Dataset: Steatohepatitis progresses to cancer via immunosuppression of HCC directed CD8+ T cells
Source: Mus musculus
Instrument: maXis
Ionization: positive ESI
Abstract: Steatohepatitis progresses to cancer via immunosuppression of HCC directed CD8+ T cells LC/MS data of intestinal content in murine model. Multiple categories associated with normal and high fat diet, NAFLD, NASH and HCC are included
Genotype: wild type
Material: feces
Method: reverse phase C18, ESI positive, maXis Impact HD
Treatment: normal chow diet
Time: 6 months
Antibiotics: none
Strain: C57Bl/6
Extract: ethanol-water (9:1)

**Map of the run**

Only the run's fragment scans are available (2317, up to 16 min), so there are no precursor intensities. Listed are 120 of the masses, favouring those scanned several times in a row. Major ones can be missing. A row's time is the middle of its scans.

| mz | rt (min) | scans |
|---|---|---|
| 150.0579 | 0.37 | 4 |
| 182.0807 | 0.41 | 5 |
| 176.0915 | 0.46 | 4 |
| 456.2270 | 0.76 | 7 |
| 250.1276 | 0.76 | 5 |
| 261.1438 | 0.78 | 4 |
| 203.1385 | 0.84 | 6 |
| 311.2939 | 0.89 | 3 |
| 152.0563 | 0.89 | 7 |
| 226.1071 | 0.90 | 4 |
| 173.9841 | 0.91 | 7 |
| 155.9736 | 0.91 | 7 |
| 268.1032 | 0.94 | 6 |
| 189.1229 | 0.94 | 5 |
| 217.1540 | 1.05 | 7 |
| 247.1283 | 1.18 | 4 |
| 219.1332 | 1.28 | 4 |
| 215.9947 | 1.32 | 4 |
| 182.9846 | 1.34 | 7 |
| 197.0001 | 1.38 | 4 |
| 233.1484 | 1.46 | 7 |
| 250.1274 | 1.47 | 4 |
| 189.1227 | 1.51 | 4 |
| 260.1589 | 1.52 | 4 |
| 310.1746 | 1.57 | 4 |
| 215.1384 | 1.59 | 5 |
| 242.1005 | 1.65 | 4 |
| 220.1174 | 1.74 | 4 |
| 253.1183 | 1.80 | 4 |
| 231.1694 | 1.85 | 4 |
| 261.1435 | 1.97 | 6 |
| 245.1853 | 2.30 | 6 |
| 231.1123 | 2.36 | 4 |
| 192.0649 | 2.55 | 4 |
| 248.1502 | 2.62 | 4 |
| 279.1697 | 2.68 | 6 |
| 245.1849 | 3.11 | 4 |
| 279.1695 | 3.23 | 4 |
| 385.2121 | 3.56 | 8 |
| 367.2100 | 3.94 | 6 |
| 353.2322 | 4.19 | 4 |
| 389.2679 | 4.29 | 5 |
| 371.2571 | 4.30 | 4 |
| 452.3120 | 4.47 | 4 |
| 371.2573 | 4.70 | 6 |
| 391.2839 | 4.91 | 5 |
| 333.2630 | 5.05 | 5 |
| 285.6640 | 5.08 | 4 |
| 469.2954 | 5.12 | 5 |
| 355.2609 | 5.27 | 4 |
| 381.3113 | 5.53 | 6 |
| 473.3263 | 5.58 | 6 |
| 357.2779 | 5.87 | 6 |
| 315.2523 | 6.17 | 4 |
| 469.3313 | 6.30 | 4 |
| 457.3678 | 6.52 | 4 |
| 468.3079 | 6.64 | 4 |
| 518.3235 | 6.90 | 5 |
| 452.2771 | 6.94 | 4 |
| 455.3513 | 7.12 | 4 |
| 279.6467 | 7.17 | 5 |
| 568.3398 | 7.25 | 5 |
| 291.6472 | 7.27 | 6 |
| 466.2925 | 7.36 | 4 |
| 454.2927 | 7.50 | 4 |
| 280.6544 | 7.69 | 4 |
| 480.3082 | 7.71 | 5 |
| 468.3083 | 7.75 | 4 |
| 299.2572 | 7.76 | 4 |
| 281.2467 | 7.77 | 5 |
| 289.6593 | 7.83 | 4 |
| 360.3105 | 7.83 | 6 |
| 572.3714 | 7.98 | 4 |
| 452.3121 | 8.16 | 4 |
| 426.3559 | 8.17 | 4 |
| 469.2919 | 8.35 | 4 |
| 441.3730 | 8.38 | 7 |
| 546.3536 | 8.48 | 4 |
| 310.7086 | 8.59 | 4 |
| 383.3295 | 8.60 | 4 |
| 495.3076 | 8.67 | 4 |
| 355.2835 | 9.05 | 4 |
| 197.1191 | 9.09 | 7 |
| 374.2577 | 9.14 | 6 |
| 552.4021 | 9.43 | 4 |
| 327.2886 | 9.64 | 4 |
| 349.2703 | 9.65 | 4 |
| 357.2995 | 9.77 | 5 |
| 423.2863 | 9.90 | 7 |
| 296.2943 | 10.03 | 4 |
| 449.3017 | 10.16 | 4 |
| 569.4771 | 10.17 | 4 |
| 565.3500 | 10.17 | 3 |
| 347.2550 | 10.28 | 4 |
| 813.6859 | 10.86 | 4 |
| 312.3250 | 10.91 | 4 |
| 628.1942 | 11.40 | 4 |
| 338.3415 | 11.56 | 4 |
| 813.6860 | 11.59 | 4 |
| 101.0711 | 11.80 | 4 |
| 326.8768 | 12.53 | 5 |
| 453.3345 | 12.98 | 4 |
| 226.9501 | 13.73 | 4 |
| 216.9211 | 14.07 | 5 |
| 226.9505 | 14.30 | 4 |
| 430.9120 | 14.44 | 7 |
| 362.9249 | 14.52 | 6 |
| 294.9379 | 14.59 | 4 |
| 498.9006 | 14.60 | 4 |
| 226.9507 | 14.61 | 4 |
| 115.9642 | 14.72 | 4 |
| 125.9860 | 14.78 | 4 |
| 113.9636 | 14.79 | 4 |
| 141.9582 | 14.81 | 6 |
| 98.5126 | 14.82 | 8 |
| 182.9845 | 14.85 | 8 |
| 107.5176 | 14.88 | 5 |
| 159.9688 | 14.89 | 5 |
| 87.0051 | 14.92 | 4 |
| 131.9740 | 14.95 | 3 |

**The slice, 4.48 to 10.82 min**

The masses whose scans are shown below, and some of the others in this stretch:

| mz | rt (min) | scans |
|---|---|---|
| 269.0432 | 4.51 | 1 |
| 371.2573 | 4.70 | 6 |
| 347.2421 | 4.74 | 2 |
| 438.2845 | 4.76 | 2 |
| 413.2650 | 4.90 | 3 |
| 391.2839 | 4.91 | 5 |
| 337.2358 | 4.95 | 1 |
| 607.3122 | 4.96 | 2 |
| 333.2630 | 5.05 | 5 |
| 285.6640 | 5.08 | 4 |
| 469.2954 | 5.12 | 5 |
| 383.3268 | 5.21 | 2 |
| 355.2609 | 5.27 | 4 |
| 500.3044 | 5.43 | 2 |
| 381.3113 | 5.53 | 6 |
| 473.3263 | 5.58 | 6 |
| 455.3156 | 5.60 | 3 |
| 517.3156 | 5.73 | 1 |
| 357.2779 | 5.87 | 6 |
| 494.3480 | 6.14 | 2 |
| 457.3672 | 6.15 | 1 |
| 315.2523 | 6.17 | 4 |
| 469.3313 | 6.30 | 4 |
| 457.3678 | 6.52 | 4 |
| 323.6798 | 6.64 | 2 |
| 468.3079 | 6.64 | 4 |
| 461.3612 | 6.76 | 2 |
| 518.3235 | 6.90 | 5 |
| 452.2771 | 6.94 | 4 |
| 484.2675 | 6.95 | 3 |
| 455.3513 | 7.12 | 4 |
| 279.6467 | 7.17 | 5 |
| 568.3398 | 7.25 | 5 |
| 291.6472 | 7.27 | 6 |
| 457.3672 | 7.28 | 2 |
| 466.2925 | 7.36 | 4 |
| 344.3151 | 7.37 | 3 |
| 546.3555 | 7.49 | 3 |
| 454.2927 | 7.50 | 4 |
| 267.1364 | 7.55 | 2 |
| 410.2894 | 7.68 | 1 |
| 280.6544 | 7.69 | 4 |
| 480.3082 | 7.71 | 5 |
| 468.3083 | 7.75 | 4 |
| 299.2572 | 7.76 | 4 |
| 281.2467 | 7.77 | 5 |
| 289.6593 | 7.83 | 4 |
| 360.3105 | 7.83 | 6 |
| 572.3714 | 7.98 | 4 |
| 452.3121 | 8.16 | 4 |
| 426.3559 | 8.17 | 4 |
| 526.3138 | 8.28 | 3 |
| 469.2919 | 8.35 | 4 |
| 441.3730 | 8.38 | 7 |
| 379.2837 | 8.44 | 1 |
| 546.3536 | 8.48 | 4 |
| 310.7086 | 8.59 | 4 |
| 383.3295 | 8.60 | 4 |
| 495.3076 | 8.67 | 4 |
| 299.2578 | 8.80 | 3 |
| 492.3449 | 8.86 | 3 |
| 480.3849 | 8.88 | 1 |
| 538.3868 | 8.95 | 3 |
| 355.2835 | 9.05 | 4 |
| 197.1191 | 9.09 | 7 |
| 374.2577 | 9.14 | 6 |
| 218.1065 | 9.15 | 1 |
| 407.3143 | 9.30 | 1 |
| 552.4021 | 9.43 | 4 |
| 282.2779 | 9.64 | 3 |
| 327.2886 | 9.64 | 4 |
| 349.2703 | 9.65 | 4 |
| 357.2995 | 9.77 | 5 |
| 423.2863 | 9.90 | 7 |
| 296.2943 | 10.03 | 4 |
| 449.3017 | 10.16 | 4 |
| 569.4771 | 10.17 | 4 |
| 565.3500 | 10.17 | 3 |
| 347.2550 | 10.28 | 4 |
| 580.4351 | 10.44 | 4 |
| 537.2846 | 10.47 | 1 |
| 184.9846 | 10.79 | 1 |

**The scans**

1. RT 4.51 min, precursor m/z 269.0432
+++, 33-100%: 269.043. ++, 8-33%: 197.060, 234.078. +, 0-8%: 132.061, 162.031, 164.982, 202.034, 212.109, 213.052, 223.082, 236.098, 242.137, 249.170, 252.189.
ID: Tentative composition C15H9O5+.

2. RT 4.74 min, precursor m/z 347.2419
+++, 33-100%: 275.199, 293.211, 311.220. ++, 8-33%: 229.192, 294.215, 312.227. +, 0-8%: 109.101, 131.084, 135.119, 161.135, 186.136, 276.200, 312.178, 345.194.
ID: Likely formula C18H34O6 ([M+H]+, ion C18H35O6+). Estimated probability 0.94. Likely class: Fatty Acyls.
Peak assignments: 109.101 C8H13+; 131.084 C10H11+; 275.199 C18H27O2+; 293.211 C18H29O3+ (loss of 3 H2O); 311.220 C18H31O4+ (loss of 2 H2O)
Ranked candidates for C18H34O6 [M+H]+: Phloionic acid, O=C(O)CCCCCCCC(O)C(O)CCCCCCCC(=O)O, p=46%; 13-(2,3-dihydroxycyclopentyl)-6,7-dihydroxytridecanoic acid, O=C(O)CCCCC(O)C(O)CCCCCCC1CCC(O)C1O, p=3%; none of these, p=51%

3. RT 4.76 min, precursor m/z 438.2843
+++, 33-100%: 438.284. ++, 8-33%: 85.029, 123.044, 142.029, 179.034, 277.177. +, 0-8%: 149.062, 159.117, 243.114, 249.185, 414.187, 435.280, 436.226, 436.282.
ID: Tentative composition C24H40NO6+.

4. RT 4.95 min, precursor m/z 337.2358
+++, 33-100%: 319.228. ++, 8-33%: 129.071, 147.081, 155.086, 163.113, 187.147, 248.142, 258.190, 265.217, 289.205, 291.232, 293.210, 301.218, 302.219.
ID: The ion is C20H33O4+. Estimated probability 0.99.
Peak assignments: 129.071 C10H9+; 147.081 C10H11O+ (loss of C10H22O3); 155.086 C12H11+; 187.147 C14H19+ (loss of C6H14O4); 248.142 C15H20O3+•; 265.217 C17H29O2+ (loss of C3H4O2); 291.232 C19H31O2+ (loss of CH2O2); 293.210 C18H29O3+ (loss of C2H4O); 319.228 C20H31O3+ (loss of H2O)

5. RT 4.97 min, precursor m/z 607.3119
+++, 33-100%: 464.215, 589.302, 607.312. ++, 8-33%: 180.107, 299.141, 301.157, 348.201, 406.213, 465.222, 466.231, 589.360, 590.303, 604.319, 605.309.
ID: Likely formula C33H42N4O7 ([M+H]+, ion C33H43N4O7+). Estimated probability 0.92. Likely class: Tetrapyrroles and derivatives.
Peak assignments: 301.157 C22H21O+; 348.201 C16H30NO7+; 464.215 C26H30N3O5+ (loss of C7H13NO2); 465.222 C26H31N3O5+•; 466.231 C26H32N3O5+ (loss of C7H11NO2); 589.302 C33H41N4O6+ (loss of H2O); 607.312 C33H43N4O7+ (precursor)

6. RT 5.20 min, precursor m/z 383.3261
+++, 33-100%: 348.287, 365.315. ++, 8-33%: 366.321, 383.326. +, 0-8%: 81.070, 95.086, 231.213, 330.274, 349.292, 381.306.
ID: Likely formula C22H42N2O3 ([M+H]+, ion C22H43N2O3+). Estimated probability 0.93.
Peak assignments: 95.086 C7H11+; 348.287 C22H38NO2+ (loss of H2O + NH3); 365.315 C22H41N2O2+ (loss of H2O); 383.326 C22H43N2O3+ (precursor)

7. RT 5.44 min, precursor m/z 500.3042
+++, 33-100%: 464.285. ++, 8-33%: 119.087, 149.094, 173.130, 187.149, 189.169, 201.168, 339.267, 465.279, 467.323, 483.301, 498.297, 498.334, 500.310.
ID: The ion is C26H46NO6S+. Estimated probability 0.99. Likely class: Steroids and steroid derivatives.
Peak assignments: 201.168 C12H25S+; 339.267 C24H35O+; 464.285 C26H42NO4S+ (loss of 2 H2O); 467.323 C26H45NO6+•; 483.301 C26H45NO5S+•
Ranked candidates for C26H45NO6S [M+H]+: Taurodeoxycholic acid, CC(CCC(=O)NCCS(=O)(=O)O)C1CCC2C3CCC4CC(O)CCC4(C)C3CC(O)C12C, p=26%; CC(CCC(=O)NCCS(=O)(=O)O)C1CCC2C1C(C)CC1C2C(O)CC2CC(O)CCC21C, p=6%; CC(CCC(=O)NCCS(=O)(=O)O)C1CCC2C3C(O)CC4C(O)CCCC4(C)C3CCC12C, p=5%; none of these, p=63%

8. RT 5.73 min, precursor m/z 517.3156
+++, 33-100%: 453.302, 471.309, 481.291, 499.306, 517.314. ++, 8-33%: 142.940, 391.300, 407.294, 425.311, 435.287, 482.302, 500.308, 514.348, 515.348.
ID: The ion is C30H45O7+. Estimated probability 0.99.
Peak assignments: 391.300 C28H39O+ (loss of C2H6O6); 407.294 C28H39O2+ (loss of C2H6O5); 435.287 C29H39O3+; 471.309 C29H43O5+ (loss of CH2O2); 481.291 C30H41O5+ (loss of 2 H2O); 482.302 C30H42O5+•; 499.306 C30H43O6+ (loss of H2O); 517.314 C30H45O7+ (precursor)

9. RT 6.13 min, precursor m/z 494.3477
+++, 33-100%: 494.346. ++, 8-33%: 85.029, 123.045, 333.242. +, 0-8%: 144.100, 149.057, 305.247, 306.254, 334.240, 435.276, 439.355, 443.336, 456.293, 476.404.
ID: Fragments are those of a acylcarnitine. Mass fits CAR 21:4;O2, C28H47NO6, as [M+H]+.
Peak assignments: 85.029 C4H5O2+; 305.247 C20H33O2+ (loss of C8H15NO4); 306.254 C20H34O2+•; 333.242 C21H33O3+ (loss of C7H15NO3); 435.276 C25H39O6+ (loss of C3H9N); 494.346 C28H48NO6+ (precursor)

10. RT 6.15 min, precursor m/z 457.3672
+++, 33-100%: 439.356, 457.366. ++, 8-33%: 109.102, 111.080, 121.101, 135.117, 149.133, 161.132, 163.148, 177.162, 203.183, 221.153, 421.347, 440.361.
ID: Level 3: related to the [M+H-H2O]+ ion of Panaxadiol, CC1(C)CCCC(C)(C2CCC3(C)C2C(O)CC2C4(C)CCC(O)C(C)(C)C4CCC23C)O1, with +O -H2 (+13.9793 Da). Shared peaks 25, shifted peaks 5. That gives C30H49O3+. The formula is firmer than the structure.
Peak assignments: 109.102 C8H13+; 111.080 C7H11O+; 121.101 C9H13+; 135.117 C10H15+; 149.133 C11H17+; 161.132 C12H17+; 163.148 C12H19+; 221.153 C14H21O2+; 421.347 C30H45O+ (loss of 2 H2O); 439.356 C30H47O2+ (loss of H2O); 457.366 C30H49O3+ (precursor)

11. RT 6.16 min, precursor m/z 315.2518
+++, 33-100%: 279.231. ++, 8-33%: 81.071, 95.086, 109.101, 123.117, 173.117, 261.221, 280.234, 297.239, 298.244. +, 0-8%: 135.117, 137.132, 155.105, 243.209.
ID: Level 3: related to FA 18:2;O, with +H2O (+18.0106 Da). (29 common, 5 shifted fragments) That gives C18H35O4+. The scaffold is a hypothesis.
Peak assignments: 81.071 C6H9+; 95.086 C7H11+; 109.101 C8H13+; 123.117 C9H15+ (loss of C9H20O4); 135.117 C10H15+; 137.132 C10H17+ (loss of C8H18O4); 243.209 C18H27+; 261.221 C18H29O+ (loss of 3 H2O); 279.231 C18H31O2+ (loss of 2 H2O)

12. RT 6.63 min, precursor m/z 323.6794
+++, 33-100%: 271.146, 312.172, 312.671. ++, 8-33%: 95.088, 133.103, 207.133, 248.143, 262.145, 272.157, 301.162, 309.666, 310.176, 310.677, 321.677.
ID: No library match. Formula: undetermined.

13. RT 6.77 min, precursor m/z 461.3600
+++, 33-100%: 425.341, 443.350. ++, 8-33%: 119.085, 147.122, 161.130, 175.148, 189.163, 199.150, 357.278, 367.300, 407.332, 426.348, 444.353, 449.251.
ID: The ion is C29H49O4+. Estimated probability 1.00.
Peak assignments: 119.085 C9H11+; 175.148 C13H19+; 189.163 C14H21+; 357.278 C24H37O2+ (loss of C5H12O2); 367.300 C26H39O+; 407.332 C29H43O+ (loss of 3 H2O); 425.341 C29H45O2+ (loss of 2 H2O); 426.348 C29H46O2+•; 443.350 C29H47O3+ (loss of H2O)

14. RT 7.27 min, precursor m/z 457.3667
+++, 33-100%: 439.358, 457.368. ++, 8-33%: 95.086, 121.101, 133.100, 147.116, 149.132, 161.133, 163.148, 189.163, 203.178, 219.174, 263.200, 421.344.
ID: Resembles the [M+H]+ spectrum of 2a-Acetoxy-3,22-stictandione (CC(=O)OC1CC2(C)C(CCC3(C)C2CCC2C4(C)CCC(C)(C)C(=O)C4CCC23C)C(C)(C)C1=O, m/z 499.3782); the precursor differs by -C2H2O. 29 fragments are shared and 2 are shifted. Ion C30H49O3+, neutral C30H48O3. Treat the relationship as a lead only.
Peak assignments: 95.086 C7H11+; 121.101 C9H13+; 133.100 C10H13+; 147.116 C11H15+; 149.132 C11H17+; 161.133 C12H17+; 163.148 C12H19+; 189.163 C14H21+; 203.178 C15H23+; 219.174 C15H23O+; 421.344 C30H45O+ (loss of 2 H2O); 439.358 C30H47O2+ (loss of H2O); 457.368 C30H49O3+ (precursor)

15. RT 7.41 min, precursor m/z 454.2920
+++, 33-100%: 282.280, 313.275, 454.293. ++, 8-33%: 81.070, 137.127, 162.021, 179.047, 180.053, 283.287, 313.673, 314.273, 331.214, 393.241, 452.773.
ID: The ion is C21H45NO7P+. Estimated probability 0.99.
Peak assignments: 81.070 C6H9+; 179.047 C6H12O4P+; 282.280 C18H36NO+ (loss of C3H9O6P); 313.275 C19H37O3+ (loss of C2H8NO4P); 393.241 C19H38O6P+ (loss of C2H7NO); 454.293 C21H45NO7P+ (precursor)

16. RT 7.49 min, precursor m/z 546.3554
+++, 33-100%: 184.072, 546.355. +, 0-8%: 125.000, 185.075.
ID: Lipid: LPC 20:3 (C28H52NO7P, [M+H]+).
Peak assignments: 125.000 C2H6O4P+; 184.072 C5H15NO4P+; 546.355 C28H53NO7P+ (precursor)

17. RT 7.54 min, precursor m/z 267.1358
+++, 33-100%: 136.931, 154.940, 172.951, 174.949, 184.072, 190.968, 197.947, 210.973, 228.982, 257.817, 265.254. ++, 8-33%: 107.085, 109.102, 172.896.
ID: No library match. Formula: undetermined. Fragments with one fitting formula: 107.085 C8H11+.

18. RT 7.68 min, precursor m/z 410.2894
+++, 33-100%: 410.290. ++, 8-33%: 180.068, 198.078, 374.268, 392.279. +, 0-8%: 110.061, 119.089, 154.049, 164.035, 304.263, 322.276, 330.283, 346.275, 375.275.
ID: The ion is C23H40NO5+. Estimated probability 0.92.
Peak assignments: 304.263 C20H34NO+ (loss of C3H6O4); 322.276 C20H36NO2+ (loss of C3H4O3); 346.275 C22H36NO2+ (loss of CH2O2 + H2O); 374.268 C23H36NO3+ (loss of 2 H2O); 375.275 C23H37NO3+•; 392.279 C23H38NO4+ (loss of H2O); 410.290 C23H40NO5+ (precursor)

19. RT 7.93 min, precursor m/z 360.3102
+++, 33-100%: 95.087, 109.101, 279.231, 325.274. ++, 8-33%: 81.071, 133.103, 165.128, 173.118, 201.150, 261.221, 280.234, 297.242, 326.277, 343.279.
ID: Likely formula C20H38O4 ([M+NH4]+, ion C20H42NO4+). Estimated probability 0.90.
Peak assignments: 109.101 C8H13+; 173.118 C9H17O3+ (loss of C11H25NO); 261.221 C18H29O+; 279.231 C18H31O2+; 297.242 C18H33O3+; 325.274 C20H37O3+ (loss of H2O + NH3)

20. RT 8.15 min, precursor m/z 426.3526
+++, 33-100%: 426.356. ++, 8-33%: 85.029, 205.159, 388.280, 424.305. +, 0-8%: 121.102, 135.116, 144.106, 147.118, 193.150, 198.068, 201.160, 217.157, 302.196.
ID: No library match. Formula: undetermined. Fragments with one fitting formula: 85.029 C4H5O2+.

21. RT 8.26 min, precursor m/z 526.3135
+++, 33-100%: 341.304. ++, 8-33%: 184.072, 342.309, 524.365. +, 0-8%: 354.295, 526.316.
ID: The ion is C24H49NO9P+. Estimated probability 1.00.
Peak assignments: 341.304 C21H41O3+ (loss of C3H8NO6P); 526.316 C24H49NO9P+ (precursor)

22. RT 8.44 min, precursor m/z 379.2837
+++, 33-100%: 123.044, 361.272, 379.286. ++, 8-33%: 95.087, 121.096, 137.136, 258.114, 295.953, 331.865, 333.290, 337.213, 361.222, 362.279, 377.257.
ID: The ion is C23H39O4+. Estimated probability 0.98.
Peak assignments: 123.044 C7H7O2+; 361.272 C23H37O3+ (loss of H2O); 362.279 C23H38O3+•; 379.286 C23H39O4+ (precursor)

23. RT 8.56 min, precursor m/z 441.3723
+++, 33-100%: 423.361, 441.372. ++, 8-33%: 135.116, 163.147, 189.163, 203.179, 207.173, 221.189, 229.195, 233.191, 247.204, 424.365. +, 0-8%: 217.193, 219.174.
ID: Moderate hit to Soyaspongenol C, CC1(C)C=CC2(C)CCC3(C)C(=CCC4C5(C)CCC(O)C(C)(CO)C5CCC43C)C2C1; C30H48O2 as [M+H]+. The formula is firmer than the structure.
Peak assignments: 135.116 C10H15+; 163.147 C12H19+; 189.163 C14H21+; 203.179 C15H23+; 217.193 C16H25+; 219.174 C15H23O+; 221.189 C15H25O+; 229.195 C17H25+; 233.191 C16H25O+; 247.204 C17H27O+ (loss of C13H22O); 423.361 C30H47O+ (loss of H2O); 441.372 C30H49O2+ (precursor)

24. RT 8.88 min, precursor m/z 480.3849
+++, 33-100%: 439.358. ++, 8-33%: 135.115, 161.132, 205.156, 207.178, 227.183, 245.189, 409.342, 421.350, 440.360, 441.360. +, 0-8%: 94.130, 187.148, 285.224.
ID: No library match. Formula: undetermined. Fragments with one fitting formula: 161.132 C12H17+.

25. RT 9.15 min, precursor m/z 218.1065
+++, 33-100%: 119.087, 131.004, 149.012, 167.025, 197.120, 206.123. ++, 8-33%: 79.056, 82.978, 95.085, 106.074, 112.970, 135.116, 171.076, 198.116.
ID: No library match. Formula: undetermined. Fragments with one fitting formula: 95.085 C7H11+.

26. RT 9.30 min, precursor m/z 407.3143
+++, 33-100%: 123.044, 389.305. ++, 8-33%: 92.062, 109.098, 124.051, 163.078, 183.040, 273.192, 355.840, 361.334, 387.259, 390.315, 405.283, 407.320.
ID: The ion is C25H43O4+. Estimated probability 0.94.
Peak assignments: 123.044 C7H7O2+; 124.051 C7H8O2+•; 389.305 C25H41O3+ (loss of H2O); 390.315 C25H42O3+•

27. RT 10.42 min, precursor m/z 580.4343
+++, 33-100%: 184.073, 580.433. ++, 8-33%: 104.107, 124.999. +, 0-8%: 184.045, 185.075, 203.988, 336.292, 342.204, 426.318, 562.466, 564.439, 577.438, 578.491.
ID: Level 3: LPC 22:0 | C30H62NO7P | [M+H]+. The spectrum gives chain length, not branching or attachment site.
Peak assignments: 104.107 C5H14NO+; 124.999 C2H6O4P+; 184.073 C5H15NO4P+; 342.204 C14H33NO6P+; 580.433 C30H63NO7P+ (precursor)

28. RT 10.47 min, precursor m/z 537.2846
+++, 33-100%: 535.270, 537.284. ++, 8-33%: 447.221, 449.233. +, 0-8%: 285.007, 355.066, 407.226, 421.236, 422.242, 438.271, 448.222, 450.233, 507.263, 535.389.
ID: Tentative composition C33H37N4O3+.

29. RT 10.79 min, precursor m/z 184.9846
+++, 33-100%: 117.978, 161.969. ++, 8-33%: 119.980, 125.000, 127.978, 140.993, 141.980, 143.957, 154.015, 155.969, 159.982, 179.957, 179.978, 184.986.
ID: Reads as inorganic or metal-containing ion. This scan alone may not settle the call. Estimated probability 0.77.

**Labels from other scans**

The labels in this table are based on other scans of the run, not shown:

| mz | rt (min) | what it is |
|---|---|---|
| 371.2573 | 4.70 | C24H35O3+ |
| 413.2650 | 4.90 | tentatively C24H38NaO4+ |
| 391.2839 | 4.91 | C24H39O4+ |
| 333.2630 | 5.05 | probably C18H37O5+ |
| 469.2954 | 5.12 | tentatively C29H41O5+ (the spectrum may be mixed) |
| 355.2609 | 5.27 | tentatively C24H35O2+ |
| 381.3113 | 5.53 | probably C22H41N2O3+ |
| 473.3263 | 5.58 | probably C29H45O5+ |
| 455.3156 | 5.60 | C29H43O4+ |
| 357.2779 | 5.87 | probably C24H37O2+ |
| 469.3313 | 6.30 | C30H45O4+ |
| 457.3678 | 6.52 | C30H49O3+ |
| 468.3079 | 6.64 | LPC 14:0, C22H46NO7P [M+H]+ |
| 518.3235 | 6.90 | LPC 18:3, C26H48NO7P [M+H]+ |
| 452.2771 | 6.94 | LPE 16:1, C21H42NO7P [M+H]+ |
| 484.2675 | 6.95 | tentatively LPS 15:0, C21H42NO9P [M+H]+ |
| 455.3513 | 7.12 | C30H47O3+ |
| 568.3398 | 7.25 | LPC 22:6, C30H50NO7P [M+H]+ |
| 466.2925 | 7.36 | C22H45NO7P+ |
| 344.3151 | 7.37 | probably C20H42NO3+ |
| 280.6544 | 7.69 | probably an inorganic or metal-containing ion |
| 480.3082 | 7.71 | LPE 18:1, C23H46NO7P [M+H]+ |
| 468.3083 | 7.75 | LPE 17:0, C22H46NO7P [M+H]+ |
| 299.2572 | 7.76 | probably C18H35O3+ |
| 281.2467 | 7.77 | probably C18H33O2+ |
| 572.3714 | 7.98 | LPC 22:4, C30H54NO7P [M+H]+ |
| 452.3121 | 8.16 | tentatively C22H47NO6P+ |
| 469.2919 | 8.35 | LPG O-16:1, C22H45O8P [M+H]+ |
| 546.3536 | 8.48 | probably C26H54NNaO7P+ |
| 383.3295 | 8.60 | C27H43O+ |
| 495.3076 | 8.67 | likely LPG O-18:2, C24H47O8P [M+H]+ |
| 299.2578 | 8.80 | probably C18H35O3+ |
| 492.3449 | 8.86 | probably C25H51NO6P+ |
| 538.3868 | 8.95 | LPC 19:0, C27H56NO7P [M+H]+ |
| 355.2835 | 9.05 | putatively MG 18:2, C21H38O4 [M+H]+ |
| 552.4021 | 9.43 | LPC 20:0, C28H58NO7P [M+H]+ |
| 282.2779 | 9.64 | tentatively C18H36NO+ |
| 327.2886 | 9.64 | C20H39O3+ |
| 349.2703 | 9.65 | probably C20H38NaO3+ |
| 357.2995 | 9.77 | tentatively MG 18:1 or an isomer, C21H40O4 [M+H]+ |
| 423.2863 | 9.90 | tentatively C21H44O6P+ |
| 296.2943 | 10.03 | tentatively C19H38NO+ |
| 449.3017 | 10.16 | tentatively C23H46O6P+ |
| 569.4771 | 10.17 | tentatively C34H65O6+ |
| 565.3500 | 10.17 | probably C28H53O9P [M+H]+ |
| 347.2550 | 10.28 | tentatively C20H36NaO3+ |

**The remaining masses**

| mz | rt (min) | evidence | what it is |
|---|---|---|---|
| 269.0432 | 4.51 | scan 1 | tentatively C15H9O5+ |
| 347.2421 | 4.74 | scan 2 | probably C18H34O6 [M+H]+ |
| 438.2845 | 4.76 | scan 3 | tentatively C24H40NO6+ |
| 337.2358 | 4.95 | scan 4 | C20H33O4+ |
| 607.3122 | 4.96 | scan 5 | probably C33H42N4O7 [M+H]+ |
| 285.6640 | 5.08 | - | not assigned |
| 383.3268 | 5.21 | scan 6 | probably C22H42N2O3 [M+H]+ |
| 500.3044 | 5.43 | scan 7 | C26H46NO6S+ |
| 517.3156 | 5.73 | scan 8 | C30H45O7+ |
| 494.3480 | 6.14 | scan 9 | CAR 21:4;O2, C28H47NO6 [M+H]+ |
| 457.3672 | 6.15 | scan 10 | C30H49O3+ |
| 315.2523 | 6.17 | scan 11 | C18H35O4+ |
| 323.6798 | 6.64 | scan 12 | not assigned |
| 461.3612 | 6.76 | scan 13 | C29H49O4+ |
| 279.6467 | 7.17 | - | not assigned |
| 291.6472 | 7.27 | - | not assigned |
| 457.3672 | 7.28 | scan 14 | probably C30H48O3 [M+H]+ |
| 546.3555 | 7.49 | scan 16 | LPC 20:3, C28H52NO7P [M+H]+ |
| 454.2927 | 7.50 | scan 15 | C21H45NO7P+ |
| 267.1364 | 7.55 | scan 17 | not assigned |
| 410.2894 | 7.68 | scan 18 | C23H40NO5+ |
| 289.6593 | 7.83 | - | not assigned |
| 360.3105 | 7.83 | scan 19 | probably C20H38O4 [M+NH4]+ |
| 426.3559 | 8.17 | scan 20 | not assigned |
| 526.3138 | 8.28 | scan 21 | C24H49NO9P+ |
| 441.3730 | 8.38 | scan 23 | tentatively Soyaspongenol C or an isomer, C30H48O2 [M+H]+ |
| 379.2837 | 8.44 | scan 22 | C23H39O4+ |
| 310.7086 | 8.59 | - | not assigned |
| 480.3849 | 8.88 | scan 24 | not assigned |
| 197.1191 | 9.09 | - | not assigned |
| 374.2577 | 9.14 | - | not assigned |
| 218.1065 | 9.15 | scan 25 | not assigned |
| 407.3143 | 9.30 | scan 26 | C25H43O4+ |
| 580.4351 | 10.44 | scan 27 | LPC 22:0, C30H62NO7P [M+H]+ |
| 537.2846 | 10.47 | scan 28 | tentatively C33H37N4O3+ |
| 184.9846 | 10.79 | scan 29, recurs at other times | probably an inorganic or metal-containing ion (perhaps background, or a peak's tail) |